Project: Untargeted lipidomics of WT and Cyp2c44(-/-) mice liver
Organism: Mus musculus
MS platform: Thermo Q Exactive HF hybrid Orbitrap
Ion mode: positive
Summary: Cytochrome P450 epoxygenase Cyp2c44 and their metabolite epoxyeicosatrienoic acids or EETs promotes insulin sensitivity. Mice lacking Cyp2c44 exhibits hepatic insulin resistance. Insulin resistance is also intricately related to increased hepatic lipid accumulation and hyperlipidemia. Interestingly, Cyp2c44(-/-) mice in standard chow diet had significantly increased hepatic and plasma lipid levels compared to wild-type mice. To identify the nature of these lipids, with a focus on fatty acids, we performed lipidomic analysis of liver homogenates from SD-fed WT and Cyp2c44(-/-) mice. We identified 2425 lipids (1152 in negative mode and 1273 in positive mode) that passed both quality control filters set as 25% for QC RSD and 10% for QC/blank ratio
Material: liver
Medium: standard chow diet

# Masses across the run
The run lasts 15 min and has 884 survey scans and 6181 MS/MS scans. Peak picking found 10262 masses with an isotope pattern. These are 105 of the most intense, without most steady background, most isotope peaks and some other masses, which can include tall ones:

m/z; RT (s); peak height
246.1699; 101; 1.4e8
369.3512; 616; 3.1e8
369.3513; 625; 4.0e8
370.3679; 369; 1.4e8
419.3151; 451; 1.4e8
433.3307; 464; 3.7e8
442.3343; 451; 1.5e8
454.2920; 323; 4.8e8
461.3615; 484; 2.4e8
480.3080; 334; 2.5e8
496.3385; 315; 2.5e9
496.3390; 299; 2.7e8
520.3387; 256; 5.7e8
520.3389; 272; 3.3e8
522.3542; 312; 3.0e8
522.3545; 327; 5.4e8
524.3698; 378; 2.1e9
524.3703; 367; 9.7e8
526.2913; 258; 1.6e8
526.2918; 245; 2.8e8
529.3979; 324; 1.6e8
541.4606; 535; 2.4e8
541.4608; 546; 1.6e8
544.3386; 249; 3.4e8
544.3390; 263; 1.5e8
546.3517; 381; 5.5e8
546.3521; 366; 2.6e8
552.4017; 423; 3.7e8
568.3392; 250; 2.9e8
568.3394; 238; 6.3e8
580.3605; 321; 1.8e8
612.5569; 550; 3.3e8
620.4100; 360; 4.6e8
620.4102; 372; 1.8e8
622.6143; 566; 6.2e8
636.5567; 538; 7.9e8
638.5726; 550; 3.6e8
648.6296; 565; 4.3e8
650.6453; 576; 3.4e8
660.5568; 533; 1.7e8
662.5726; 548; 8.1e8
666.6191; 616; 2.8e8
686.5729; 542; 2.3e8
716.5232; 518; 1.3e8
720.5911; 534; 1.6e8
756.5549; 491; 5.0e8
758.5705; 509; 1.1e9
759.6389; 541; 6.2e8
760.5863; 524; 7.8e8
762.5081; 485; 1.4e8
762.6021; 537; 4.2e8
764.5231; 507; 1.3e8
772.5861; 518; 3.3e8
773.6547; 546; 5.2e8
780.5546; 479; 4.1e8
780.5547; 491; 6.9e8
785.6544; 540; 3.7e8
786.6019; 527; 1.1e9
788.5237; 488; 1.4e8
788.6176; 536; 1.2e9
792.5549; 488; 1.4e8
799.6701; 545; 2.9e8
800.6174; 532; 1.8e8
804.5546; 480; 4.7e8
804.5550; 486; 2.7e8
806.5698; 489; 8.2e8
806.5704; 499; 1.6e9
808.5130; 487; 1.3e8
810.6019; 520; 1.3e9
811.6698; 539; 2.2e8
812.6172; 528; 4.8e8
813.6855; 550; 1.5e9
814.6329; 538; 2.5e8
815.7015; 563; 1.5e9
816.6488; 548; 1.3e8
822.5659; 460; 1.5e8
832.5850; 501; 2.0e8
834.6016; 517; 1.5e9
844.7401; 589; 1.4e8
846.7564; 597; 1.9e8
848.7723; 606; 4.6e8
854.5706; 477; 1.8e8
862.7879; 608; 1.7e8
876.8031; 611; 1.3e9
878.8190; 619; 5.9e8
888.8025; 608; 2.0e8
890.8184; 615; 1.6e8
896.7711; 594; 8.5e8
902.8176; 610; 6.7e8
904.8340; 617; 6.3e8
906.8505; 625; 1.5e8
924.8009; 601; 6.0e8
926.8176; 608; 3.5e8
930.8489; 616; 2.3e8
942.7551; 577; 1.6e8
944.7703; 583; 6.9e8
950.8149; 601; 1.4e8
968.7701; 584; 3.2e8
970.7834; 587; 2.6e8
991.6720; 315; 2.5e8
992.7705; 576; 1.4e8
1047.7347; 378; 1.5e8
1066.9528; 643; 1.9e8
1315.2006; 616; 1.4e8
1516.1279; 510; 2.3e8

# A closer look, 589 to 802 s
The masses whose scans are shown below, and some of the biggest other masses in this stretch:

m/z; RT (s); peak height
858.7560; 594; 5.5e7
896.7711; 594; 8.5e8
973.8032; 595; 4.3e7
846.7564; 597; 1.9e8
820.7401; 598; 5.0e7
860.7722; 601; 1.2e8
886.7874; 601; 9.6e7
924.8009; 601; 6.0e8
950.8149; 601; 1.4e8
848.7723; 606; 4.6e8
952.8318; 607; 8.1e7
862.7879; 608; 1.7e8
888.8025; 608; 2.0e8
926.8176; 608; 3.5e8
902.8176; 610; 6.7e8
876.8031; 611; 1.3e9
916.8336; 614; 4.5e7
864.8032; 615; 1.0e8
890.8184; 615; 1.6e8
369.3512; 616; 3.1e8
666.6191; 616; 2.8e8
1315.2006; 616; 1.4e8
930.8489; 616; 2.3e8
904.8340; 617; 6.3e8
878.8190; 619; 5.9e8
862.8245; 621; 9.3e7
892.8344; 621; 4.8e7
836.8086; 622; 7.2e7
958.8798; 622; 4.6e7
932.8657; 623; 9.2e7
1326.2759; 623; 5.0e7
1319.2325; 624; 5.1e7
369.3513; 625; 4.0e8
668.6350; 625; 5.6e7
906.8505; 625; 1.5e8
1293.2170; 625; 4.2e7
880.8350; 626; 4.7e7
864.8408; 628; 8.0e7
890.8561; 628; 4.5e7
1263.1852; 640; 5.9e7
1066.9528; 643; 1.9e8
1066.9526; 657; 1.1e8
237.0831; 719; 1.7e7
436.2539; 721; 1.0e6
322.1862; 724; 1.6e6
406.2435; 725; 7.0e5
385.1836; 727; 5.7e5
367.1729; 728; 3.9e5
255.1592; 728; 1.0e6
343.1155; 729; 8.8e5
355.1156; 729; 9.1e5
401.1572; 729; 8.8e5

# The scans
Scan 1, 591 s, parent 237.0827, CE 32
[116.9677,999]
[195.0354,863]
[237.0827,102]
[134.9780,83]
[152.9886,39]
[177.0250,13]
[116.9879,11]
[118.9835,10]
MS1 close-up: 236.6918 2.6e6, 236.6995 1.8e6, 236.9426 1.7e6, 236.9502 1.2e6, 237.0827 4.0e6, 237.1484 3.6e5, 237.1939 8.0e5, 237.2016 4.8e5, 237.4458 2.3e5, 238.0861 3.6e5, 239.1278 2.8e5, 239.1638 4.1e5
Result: Likely inorganic or metal-containing ion. The spectrum may be mixed.

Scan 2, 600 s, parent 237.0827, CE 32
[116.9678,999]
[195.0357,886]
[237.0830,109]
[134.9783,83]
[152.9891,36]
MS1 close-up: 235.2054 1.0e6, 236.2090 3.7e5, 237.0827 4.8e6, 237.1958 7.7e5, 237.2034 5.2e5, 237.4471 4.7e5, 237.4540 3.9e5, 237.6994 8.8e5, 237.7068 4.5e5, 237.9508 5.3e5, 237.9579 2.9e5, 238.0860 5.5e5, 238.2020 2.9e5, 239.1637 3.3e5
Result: Likely inorganic or metal-containing ion.

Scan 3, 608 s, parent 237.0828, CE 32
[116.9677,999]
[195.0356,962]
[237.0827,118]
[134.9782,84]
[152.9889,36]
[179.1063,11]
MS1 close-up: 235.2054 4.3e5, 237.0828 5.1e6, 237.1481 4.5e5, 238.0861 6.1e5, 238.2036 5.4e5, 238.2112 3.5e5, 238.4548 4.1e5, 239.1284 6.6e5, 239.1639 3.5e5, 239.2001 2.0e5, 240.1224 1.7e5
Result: Likely inorganic or metal-containing ion.

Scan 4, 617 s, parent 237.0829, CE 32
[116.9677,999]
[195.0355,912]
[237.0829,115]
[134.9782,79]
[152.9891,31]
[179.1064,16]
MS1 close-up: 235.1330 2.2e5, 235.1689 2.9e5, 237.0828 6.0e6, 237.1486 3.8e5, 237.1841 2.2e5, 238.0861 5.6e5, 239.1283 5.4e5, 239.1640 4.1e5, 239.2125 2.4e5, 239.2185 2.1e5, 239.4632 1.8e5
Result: Likely inorganic or metal-containing ion.

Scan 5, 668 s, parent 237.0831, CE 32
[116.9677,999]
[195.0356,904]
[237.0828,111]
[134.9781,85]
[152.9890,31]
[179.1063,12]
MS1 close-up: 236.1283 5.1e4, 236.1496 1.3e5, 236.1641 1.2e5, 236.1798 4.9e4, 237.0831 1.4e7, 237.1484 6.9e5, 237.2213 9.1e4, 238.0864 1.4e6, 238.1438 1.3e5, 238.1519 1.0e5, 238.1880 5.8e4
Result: Likely inorganic or metal-containing ion.

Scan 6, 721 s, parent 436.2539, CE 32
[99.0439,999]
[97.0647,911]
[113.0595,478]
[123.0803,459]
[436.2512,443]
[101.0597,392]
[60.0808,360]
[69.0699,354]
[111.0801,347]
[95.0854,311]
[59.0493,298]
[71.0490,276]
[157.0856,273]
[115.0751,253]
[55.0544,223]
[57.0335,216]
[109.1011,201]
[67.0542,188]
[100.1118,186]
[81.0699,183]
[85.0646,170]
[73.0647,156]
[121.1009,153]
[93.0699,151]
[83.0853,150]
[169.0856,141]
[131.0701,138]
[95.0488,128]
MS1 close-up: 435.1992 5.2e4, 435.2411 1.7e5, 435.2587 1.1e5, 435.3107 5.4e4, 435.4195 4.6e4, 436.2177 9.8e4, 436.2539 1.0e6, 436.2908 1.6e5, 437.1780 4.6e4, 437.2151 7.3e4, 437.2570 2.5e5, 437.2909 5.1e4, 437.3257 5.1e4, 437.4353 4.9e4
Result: Tentative composition C20H38NO9+.
Annotated peaks: m/z 436.2512 C20H38NO9+ (precursor) | m/z 169.0856 C9H13O3+ | m/z 157.0856 C8H13O3+ | m/z 131.0701 C6H11O3+ | m/z 115.0751 C6H11O2+ | m/z 113.0595 C6H9O2+ | m/z 111.0801 C7H11O+ | m/z 109.1011 C8H13+ | m/z 101.0597 C5H9O2+ | m/z 99.0439 C5H7O2+ | m/z 97.0647 C6H9O+ | m/z 95.0854 C7H11+ | m/z 95.0488 C6H7O+ | m/z 93.0699 C7H9+ | m/z 85.0646 C5H9O+ | m/z 83.0853 C6H11+ | m/z 81.0699 C6H9+ | m/z 73.0647 C4H9O+ | m/z 71.0490 C4H7O+ | m/z 69.0699 C5H9+ | m/z 67.0542 C5H7+ | m/z 59.0493 C3H7O+ | m/z 57.0335 C3H5O+ | m/z 55.0544 C4H7+

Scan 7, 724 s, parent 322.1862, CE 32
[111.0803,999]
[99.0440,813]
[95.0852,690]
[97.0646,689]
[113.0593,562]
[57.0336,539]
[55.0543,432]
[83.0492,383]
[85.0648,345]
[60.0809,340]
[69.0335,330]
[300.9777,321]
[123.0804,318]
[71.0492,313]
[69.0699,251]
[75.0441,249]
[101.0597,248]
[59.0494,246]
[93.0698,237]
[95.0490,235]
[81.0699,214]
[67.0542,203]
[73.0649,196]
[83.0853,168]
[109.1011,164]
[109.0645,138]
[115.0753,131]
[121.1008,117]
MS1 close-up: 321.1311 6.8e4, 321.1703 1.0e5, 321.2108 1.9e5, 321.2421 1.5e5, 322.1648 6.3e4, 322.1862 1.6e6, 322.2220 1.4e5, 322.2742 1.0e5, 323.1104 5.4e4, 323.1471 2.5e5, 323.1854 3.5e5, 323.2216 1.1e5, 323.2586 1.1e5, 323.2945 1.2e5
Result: Tentative composition C14H28NO7+.
Annotated peaks: m/z 115.0753 C6H11O2+ | m/z 113.0593 C6H9O2+ | m/z 111.0803 C7H11O+ | m/z 109.1011 C8H13+ | m/z 109.0645 C7H9O+ | m/z 101.0597 C5H9O2+ | m/z 99.0440 C5H7O2+ | m/z 97.0646 C6H9O+ | m/z 95.0852 C7H11+ | m/z 95.0490 C6H7O+ | m/z 93.0698 C7H9+ | m/z 85.0648 C5H9O+ | m/z 83.0853 C6H11+ | m/z 83.0492 C5H7O+ | m/z 81.0699 C6H9+ | m/z 75.0441 C3H7O2+ | m/z 73.0649 C4H9O+ | m/z 71.0492 C4H7O+ | m/z 69.0699 C5H9+ | m/z 69.0335 C4H5O+ | m/z 67.0542 C5H7+ | m/z 59.0494 C3H7O+ | m/z 57.0336 C3H5O+ | m/z 55.0543 C4H7+

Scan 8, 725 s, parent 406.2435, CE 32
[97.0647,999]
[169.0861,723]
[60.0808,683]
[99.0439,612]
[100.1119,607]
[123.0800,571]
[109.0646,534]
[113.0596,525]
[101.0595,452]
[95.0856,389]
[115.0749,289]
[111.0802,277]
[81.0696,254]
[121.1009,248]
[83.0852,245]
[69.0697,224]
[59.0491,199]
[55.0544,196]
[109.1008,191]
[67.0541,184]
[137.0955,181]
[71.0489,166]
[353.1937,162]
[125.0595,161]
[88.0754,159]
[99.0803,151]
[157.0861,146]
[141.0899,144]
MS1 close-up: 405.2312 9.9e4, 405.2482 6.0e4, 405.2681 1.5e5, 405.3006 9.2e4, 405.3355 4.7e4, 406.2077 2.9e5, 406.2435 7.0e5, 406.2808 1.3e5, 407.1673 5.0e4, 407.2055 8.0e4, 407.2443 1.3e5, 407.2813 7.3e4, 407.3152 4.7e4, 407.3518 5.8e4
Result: Composition C19H36NO8+; not identified further.
Annotated peaks: m/z 353.1937 C19H29O6+ (2 H2O + NH3 lost) | m/z 169.0861 C9H13O3+ | m/z 157.0861 C8H13O3+ | m/z 141.0899 C8H13O2+ | m/z 137.0955 C9H13O+ | m/z 125.0595 C7H9O2+ | m/z 115.0749 C6H11O2+ | m/z 113.0596 C6H9O2+ | m/z 111.0802 C7H11O+ | m/z 109.1008 C8H13+ | m/z 109.0646 C7H9O+ | m/z 101.0595 C5H9O2+ | m/z 99.0803 C6H11O+ | m/z 99.0439 C5H7O2+ | m/z 97.0647 C6H9O+ | m/z 95.0856 C7H11+ | m/z 83.0852 C6H11+ | m/z 81.0696 C6H9+ | m/z 71.0489 C4H7O+ | m/z 69.0697 C5H9+ | m/z 67.0541 C5H7+ | m/z 59.0491 C3H7O+ | m/z 55.0544 C4H7+

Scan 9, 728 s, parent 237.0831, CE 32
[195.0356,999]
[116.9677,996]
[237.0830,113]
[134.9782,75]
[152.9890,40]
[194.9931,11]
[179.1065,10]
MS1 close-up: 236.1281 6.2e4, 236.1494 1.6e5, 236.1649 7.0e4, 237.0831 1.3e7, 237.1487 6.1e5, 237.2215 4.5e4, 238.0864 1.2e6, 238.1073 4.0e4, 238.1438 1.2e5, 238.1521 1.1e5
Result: Likely inorganic or metal-containing ion.

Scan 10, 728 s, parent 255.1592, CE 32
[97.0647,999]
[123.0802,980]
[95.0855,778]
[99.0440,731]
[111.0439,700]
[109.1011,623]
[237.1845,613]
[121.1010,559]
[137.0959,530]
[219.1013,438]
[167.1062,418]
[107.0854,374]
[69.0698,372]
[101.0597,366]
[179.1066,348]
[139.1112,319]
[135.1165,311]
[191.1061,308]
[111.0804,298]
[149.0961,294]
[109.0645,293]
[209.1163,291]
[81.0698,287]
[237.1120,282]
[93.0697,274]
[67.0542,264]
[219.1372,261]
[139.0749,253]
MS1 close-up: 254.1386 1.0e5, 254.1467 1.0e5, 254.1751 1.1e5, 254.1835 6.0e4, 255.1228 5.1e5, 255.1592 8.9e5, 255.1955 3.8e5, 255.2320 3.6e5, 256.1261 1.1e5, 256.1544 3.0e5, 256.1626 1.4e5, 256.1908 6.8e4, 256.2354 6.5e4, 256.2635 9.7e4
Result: Likely formula C14H22O4 ([M+H]+, ion C14H23O4+). The spectrum may be mixed.
Annotated peaks: m/z 219.1372 C14H19O2+ (2 H2O lost) | m/z 209.1163 C12H17O3+ (C2H6O lost) | m/z 191.1061 C12H15O2+ | m/z 179.1066 C11H15O2+ (C3H8O2 lost) | m/z 167.1062 C10H15O2+ (C4H8O2 lost) | m/z 149.0961 C10H13O+ | m/z 139.1112 C9H15O+ | m/z 139.0749 C8H11O2+ | m/z 137.0959 C9H13O+ | m/z 135.1165 C10H15+ | m/z 111.0804 C7H11O+ | m/z 111.0439 C6H7O2+ | m/z 109.1011 C8H13+ | m/z 109.0645 C7H9O+ | m/z 107.0854 C8H11+ | m/z 101.0597 C5H9O2+ | m/z 99.0440 C5H7O2+ | m/z 97.0647 C6H9O+ | m/z 95.0855 C7H11+ | m/z 93.0697 C7H9+ | m/z 81.0698 C6H9+ | m/z 69.0698 C5H9+ | m/z 67.0542 C5H7+

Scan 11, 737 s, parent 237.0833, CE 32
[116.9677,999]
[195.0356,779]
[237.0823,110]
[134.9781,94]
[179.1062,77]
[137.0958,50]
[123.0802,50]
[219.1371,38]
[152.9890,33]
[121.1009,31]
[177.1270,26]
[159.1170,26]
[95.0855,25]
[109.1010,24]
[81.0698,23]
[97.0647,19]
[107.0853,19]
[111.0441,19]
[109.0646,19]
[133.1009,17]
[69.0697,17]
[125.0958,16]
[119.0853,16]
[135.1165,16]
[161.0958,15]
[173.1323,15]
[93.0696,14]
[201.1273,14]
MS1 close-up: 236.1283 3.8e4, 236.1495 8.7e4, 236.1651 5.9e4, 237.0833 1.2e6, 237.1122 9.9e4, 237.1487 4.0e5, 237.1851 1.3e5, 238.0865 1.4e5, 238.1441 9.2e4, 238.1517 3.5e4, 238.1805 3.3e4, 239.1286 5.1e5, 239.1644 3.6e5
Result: Likely inorganic or metal-containing ion.

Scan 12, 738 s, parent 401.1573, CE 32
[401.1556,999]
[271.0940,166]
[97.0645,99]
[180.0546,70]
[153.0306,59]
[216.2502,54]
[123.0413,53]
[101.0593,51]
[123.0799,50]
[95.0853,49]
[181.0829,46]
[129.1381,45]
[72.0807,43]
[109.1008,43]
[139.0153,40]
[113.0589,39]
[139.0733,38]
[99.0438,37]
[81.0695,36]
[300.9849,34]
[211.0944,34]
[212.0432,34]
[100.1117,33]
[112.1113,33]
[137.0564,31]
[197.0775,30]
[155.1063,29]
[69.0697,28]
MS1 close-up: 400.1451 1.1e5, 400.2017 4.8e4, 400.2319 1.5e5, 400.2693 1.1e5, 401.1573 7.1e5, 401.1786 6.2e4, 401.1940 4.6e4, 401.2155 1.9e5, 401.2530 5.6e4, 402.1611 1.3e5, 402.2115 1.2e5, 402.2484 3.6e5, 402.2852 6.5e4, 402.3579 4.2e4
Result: Fragments with one fitting formula: 129.1381 C7H17N2+, 112.1113 C7H14N+, 109.1008 C8H13+, 100.1117 C6H14N+, 95.0853 C7H11+, 81.0695 C6H9+, 72.0807 C4H10N+, 69.0697 C5H9+.

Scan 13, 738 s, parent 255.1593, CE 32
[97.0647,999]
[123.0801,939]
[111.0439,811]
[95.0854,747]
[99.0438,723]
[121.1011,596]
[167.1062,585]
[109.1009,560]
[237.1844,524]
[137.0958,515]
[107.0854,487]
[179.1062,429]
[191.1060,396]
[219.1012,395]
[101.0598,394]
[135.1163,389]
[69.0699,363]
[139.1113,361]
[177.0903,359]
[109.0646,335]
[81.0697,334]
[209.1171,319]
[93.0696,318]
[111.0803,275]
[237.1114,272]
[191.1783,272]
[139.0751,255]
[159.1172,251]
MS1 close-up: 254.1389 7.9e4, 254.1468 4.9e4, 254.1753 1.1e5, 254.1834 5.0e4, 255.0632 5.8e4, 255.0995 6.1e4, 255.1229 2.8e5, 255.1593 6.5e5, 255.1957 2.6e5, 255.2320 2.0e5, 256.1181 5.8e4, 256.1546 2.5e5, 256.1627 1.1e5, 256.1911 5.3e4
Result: Likely formula C14H22O4 ([M+H]+, ion C14H23O4+). The spectrum may be mixed.
Annotated peaks: m/z 209.1171 C12H17O3+ (C2H6O lost) | m/z 191.1060 C12H15O2+ | m/z 179.1062 C11H15O2+ (C3H8O2 lost) | m/z 177.0903 C11H13O2+ | m/z 167.1062 C10H15O2+ (C4H8O2 lost) | m/z 159.1172 C12H15+ | m/z 139.1113 C9H15O+ | m/z 139.0751 C8H11O2+ | m/z 137.0958 C9H13O+ | m/z 135.1163 C10H15+ | m/z 111.0803 C7H11O+ | m/z 111.0439 C6H7O2+ | m/z 109.1009 C8H13+ | m/z 109.0646 C7H9O+ | m/z 107.0854 C8H11+ | m/z 101.0598 C5H9O2+ | m/z 99.0438 C5H7O2+ | m/z 97.0647 C6H9O+ | m/z 95.0854 C7H11+ | m/z 93.0696 C7H9+ | m/z 81.0697 C6H9+ | m/z 69.0699 C5H9+

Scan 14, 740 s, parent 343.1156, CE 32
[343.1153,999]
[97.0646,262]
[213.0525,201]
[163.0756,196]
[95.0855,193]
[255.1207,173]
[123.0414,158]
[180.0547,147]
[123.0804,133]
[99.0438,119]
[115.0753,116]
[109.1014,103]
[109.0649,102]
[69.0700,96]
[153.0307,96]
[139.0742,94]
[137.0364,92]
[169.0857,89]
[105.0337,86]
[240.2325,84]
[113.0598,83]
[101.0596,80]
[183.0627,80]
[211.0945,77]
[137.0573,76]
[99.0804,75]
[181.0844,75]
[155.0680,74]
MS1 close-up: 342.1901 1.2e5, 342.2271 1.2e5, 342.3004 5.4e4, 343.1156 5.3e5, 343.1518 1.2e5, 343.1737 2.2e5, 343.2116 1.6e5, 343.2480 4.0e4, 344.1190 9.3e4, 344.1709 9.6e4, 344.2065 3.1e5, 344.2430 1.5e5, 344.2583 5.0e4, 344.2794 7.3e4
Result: Likely formula C14H24O7 ([M+K]+, ion C14H24KO7+). Another ion of the same compound would help confirm this. The spectrum may be mixed.
Annotated peaks: m/z 343.1153 C14H24KO7+ (precursor) | m/z 255.1207 C13H19O5+ | m/z 213.0525 C8H14KO4+ | m/z 169.0857 C9H13O3+ | m/z 163.0756 C10H11O2+ | m/z 153.0307 C6H10KO2+ | m/z 139.0742 C8H11O2+ | m/z 137.0364 C6H10KO+ | m/z 115.0753 C6H11O2+ | m/z 113.0598 C6H9O2+ | m/z 109.1014 C8H13+ | m/z 109.0649 C7H9O+ | m/z 105.0337 C7H5O+ | m/z 101.0596 C5H9O2+ | m/z 99.0804 C6H11O+ | m/z 99.0438 C5H7O2+ | m/z 97.0646 C6H9O+ | m/z 95.0855 C7H11+ | m/z 69.0700 C5H9+

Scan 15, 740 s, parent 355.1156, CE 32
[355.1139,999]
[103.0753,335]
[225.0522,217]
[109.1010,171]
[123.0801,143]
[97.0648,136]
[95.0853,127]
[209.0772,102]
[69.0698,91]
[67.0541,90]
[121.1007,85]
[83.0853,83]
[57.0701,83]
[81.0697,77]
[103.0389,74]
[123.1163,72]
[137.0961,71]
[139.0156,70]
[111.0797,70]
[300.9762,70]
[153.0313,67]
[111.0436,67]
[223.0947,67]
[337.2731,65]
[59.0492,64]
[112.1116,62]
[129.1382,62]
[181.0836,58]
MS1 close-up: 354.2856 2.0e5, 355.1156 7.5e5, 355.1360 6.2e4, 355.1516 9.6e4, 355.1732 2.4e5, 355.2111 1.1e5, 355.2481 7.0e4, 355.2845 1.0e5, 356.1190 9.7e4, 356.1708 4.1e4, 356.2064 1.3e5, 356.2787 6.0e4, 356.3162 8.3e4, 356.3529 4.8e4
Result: Fragments with one fitting formula: 137.0961 C9H13O+, 129.1382 C7H17N2+, 112.1116 C7H14N+, 109.1010 C8H13+, 103.0389 C4H7O3+, 95.0853 C7H11+, 83.0853 C6H11+, 81.0697 C6H9+, 69.0698 C5H9+, 67.0541 C5H7+, 59.0492 C3H7O+, 57.0701 C4H9+.

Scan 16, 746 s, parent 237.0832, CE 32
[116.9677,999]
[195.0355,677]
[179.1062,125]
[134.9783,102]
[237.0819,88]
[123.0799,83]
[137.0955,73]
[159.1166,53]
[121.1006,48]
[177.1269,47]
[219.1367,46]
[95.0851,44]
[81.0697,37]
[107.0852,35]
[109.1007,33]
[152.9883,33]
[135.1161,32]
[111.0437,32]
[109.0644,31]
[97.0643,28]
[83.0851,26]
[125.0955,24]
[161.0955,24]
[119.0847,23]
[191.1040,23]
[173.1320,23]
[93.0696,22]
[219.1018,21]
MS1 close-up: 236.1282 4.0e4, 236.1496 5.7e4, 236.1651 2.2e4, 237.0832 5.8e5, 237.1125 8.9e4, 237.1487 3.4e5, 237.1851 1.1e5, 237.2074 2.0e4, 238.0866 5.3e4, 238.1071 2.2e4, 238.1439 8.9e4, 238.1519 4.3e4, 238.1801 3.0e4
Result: Likely inorganic or metal-containing ion. A better scan would help confirm this. The spectrum may be mixed.

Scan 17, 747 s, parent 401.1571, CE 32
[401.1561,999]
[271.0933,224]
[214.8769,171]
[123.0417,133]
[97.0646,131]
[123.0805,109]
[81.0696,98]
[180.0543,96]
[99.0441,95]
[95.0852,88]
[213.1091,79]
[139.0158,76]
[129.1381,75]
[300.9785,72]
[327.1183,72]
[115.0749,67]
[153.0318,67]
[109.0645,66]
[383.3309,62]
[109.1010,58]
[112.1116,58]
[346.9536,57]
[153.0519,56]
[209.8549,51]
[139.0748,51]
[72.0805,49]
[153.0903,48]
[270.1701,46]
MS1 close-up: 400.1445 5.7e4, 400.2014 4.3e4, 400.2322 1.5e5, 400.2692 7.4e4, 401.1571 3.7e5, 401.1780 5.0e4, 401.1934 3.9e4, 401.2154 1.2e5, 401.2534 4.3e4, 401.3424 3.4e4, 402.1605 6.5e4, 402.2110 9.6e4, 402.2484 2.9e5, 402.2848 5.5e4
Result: Tentative composition C20H26NaO7+.
Annotated peaks: m/z 401.1561 C20H26NaO7+ (precursor) | m/z 327.1183 C17H20NaO5+ (C3H6O2 lost) | m/z 271.0933 C14H16NaO4+ | m/z 213.1091 C9H18NaO4+ | m/z 180.0543 C11H9NaO+• | m/z 153.0903 C9H13O2+ | m/z 153.0519 C6H10NaO3+ | m/z 153.0318 C9H6NaO+ | m/z 139.0748 C8H11O2+ | m/z 123.0417 C5H8NaO2+ | m/z 115.0749 C6H11O2+ | m/z 109.1010 C8H13+ | m/z 109.0645 C7H9O+ | m/z 99.0441 C5H7O2+ | m/z 97.0646 C6H9O+ | m/z 95.0852 C7H11+ | m/z 81.0696 C6H9+

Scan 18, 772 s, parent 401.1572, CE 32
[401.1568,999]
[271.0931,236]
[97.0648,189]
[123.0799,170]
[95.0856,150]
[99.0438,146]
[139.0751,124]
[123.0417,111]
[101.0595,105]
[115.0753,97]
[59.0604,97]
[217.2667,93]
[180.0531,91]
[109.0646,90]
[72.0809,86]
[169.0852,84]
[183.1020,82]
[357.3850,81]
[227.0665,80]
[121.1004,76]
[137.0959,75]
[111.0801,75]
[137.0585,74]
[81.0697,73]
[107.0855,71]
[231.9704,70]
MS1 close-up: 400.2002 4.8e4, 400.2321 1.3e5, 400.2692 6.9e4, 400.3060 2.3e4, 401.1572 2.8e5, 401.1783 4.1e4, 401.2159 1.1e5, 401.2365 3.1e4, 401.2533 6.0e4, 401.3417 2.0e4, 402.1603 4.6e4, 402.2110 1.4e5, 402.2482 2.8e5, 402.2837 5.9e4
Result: Likely formula C17H30O8 ([M+K]+, ion C17H30KO8+). Another ion of the same compound would help confirm this.
Annotated peaks: m/z 401.1568 C17H30KO8+ (precursor) | m/z 271.0931 C11H20KO5+ | m/z 227.0665 C9H16KO4+ | m/z 183.1020 C10H15O3+ | m/z 169.0852 C9H13O3+ | m/z 139.0751 C8H11O2+ | m/z 137.0959 C9H13O+ | m/z 137.0585 C8H9O2+ | m/z 115.0753 C6H11O2+ | m/z 111.0801 C7H11O+ | m/z 109.0646 C7H9O+ | m/z 107.0855 C8H11+ | m/z 101.0595 C5H9O2+ | m/z 99.0438 C5H7O2+ | m/z 97.0648 C6H9O+ | m/z 95.0856 C7H11+ | m/z 81.0697 C6H9+

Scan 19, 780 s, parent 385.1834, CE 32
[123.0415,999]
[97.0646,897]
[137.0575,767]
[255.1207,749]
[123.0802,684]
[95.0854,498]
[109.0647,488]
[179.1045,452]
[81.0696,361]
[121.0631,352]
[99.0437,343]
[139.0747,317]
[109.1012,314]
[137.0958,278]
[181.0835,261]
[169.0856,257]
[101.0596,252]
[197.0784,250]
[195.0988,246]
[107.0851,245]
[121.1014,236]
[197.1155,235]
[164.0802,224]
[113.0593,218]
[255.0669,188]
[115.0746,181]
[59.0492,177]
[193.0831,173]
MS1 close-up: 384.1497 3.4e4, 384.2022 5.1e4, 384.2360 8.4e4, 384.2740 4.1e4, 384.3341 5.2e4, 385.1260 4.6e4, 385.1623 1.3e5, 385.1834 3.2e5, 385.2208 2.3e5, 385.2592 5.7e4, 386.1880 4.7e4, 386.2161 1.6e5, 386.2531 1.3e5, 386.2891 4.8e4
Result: Appears at about the same time as scan 18, and the two masses fit one molecule, C17H30O8, as [M+K]+ there and [M+Na]+ here. So this ion is probably C17H30NaO8+.
Annotated peaks: m/z 197.1155 C9H18NaO3+ | m/z 197.0784 C8H14NaO4+ | m/z 195.0988 C9H16NaO3+ | m/z 193.0831 C9H14NaO3+ | m/z 181.0835 C8H14NaO3+ | m/z 179.1045 C9H16NaO2+ | m/z 169.0856 C9H13O3+ | m/z 139.0747 C8H11O2+ | m/z 137.0958 C9H13O+ | m/z 137.0575 C6H10NaO2+ | m/z 123.0415 C5H8NaO2+ | m/z 121.0631 C6H10NaO+ | m/z 115.0746 C6H11O2+ | m/z 113.0593 C6H9O2+ | m/z 109.1012 C8H13+ | m/z 109.0647 C7H9O+ | m/z 107.0851 C8H11+ | m/z 101.0596 C5H9O2+ | m/z 99.0437 C5H7O2+ | m/z 97.0646 C6H9O+ | m/z 95.0854 C7H11+ | m/z 81.0696 C6H9+ | m/z 59.0492 C3H7O+

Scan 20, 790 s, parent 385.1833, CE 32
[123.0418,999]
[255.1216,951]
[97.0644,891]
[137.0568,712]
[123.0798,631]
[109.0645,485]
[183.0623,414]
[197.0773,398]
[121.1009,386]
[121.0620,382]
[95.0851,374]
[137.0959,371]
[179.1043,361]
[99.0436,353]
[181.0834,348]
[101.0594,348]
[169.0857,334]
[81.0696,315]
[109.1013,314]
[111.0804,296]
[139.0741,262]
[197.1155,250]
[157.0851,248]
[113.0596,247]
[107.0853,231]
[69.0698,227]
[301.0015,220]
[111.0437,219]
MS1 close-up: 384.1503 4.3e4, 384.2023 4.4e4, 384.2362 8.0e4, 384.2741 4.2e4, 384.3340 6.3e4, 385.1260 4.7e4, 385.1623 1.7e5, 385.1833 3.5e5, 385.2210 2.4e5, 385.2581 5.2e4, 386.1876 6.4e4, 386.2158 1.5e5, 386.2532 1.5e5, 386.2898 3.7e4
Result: This mass peaks at the same time as that of scan 18, and the two masses fit one molecule, C17H30O8, as [M+K]+ there and [M+Na]+ here. From this scan alone: Formula candidates: C17H30NaO8+ 0.22. Fragments with one fitting formula: 109.1013 C8H13+, 107.0853 C8H11+, 95.0851 C7H11+, 81.0696 C6H9+, 69.0698 C5H9+. The spectrum may be mixed.

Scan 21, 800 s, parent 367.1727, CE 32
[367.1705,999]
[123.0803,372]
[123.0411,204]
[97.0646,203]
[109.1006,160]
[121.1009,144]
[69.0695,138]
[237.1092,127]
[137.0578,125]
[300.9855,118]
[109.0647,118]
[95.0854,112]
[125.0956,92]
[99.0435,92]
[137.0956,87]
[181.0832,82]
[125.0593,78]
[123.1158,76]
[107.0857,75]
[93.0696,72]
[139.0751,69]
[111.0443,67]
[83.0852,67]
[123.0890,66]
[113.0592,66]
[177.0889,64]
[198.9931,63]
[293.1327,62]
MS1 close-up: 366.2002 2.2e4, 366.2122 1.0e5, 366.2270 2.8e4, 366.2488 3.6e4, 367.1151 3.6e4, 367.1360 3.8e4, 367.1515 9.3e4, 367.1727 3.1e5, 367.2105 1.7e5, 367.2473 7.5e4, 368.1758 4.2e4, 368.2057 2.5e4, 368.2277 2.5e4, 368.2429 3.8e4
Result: Likely formula C17H28O7 ([M+Na]+, ion C17H28NaO7+). Another ion of the same compound would help confirm this. The spectrum may be mixed.
Annotated peaks: m/z 367.1705 C17H28NaO7+ (precursor) | m/z 237.1092 C11H18NaO4+ | m/z 181.0832 C8H14NaO3+ | m/z 177.0889 C9H14NaO2+ | m/z 139.0751 C8H11O2+ | m/z 137.0956 C9H13O+ | m/z 137.0578 C6H10NaO2+ | m/z 125.0956 C8H13O+ | m/z 125.0593 C7H9O2+ | m/z 123.0411 C5H8NaO2+ | m/z 113.0592 C6H9O2+ | m/z 111.0443 C6H7O2+ | m/z 109.1006 C8H13+ | m/z 109.0647 C7H9O+ | m/z 107.0857 C8H11+ | m/z 99.0435 C5H7O2+ | m/z 97.0646 C6H9O+ | m/z 95.0854 C7H11+ | m/z 93.0696 C7H9+ | m/z 83.0852 C6H11+ | m/z 69.0695 C5H9+

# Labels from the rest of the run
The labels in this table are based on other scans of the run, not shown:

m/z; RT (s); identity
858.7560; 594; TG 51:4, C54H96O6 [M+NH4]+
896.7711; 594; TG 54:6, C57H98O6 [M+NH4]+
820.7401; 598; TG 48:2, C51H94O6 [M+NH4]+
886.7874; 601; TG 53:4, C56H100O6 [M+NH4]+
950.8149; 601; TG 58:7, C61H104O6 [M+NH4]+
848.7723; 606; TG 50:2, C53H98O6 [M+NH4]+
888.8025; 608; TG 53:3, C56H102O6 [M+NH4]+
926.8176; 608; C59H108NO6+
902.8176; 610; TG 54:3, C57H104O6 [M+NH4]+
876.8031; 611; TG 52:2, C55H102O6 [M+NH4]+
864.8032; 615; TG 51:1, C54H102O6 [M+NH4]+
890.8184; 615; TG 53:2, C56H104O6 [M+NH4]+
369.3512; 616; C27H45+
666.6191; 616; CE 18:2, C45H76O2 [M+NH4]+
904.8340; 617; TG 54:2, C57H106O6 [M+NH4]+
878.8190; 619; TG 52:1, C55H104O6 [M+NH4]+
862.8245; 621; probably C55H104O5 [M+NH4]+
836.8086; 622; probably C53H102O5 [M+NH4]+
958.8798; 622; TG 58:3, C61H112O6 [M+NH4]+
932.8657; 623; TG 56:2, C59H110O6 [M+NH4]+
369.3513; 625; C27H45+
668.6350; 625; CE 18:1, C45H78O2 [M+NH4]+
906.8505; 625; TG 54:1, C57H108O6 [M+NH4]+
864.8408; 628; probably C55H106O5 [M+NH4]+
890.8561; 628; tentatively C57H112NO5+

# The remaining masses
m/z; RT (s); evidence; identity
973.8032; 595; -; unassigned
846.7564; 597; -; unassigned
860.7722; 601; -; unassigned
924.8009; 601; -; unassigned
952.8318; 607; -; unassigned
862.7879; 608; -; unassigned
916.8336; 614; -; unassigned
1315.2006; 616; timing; probably [2M+NH4]+ of the molecule that gives 666.6191 (CE 18:2)
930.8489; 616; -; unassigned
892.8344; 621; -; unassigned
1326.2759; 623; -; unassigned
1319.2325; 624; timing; probably [2M+NH4]+ of the molecule that gives 668.6350 (CE 18:1)
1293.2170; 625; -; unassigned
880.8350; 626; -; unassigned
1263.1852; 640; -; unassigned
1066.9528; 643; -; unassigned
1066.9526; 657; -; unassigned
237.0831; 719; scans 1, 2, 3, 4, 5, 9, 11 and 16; probably an inorganic or metal-containing ion
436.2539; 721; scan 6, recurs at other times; tentatively C20H38NO9+ (perhaps background, or a peak's tail)
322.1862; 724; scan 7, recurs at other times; tentatively C14H28NO7+ (perhaps background, or a peak's tail)
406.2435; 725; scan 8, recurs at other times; C19H36NO8+ (perhaps background, or a peak's tail)
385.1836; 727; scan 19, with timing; probably [M+Na]+ of the molecule that gives 401.1572 (C17H30O8)
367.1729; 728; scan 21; probably C17H28O7 [M+Na]+ (the spectrum may be mixed)
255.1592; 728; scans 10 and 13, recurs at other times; probably C14H22O4 [M+H]+ (the spectrum may be mixed) (perhaps background, or a peak's tail)
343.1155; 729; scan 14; probably C14H24O7 [M+K]+ (the spectrum may be mixed)
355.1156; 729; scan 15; unassigned
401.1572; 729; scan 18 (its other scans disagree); probably C17H30O8 [M+K]+

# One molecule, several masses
- At 616 s, 2 masses probably come from one molecule, CE 18:2 (C45H76O2): 666.6191 [M+NH4]+ and 1315.2006 [2M+NH4]+.
- At 625 s, 2 masses probably come from one molecule, CE 18:1 (C45H78O2): 668.6350 [M+NH4]+ and 1319.2325 [2M+NH4]+.
- At 729 s, 2 masses probably come from one molecule, C17H30O8: 401.1572 [M+K]+ and 385.1836 [M+Na]+.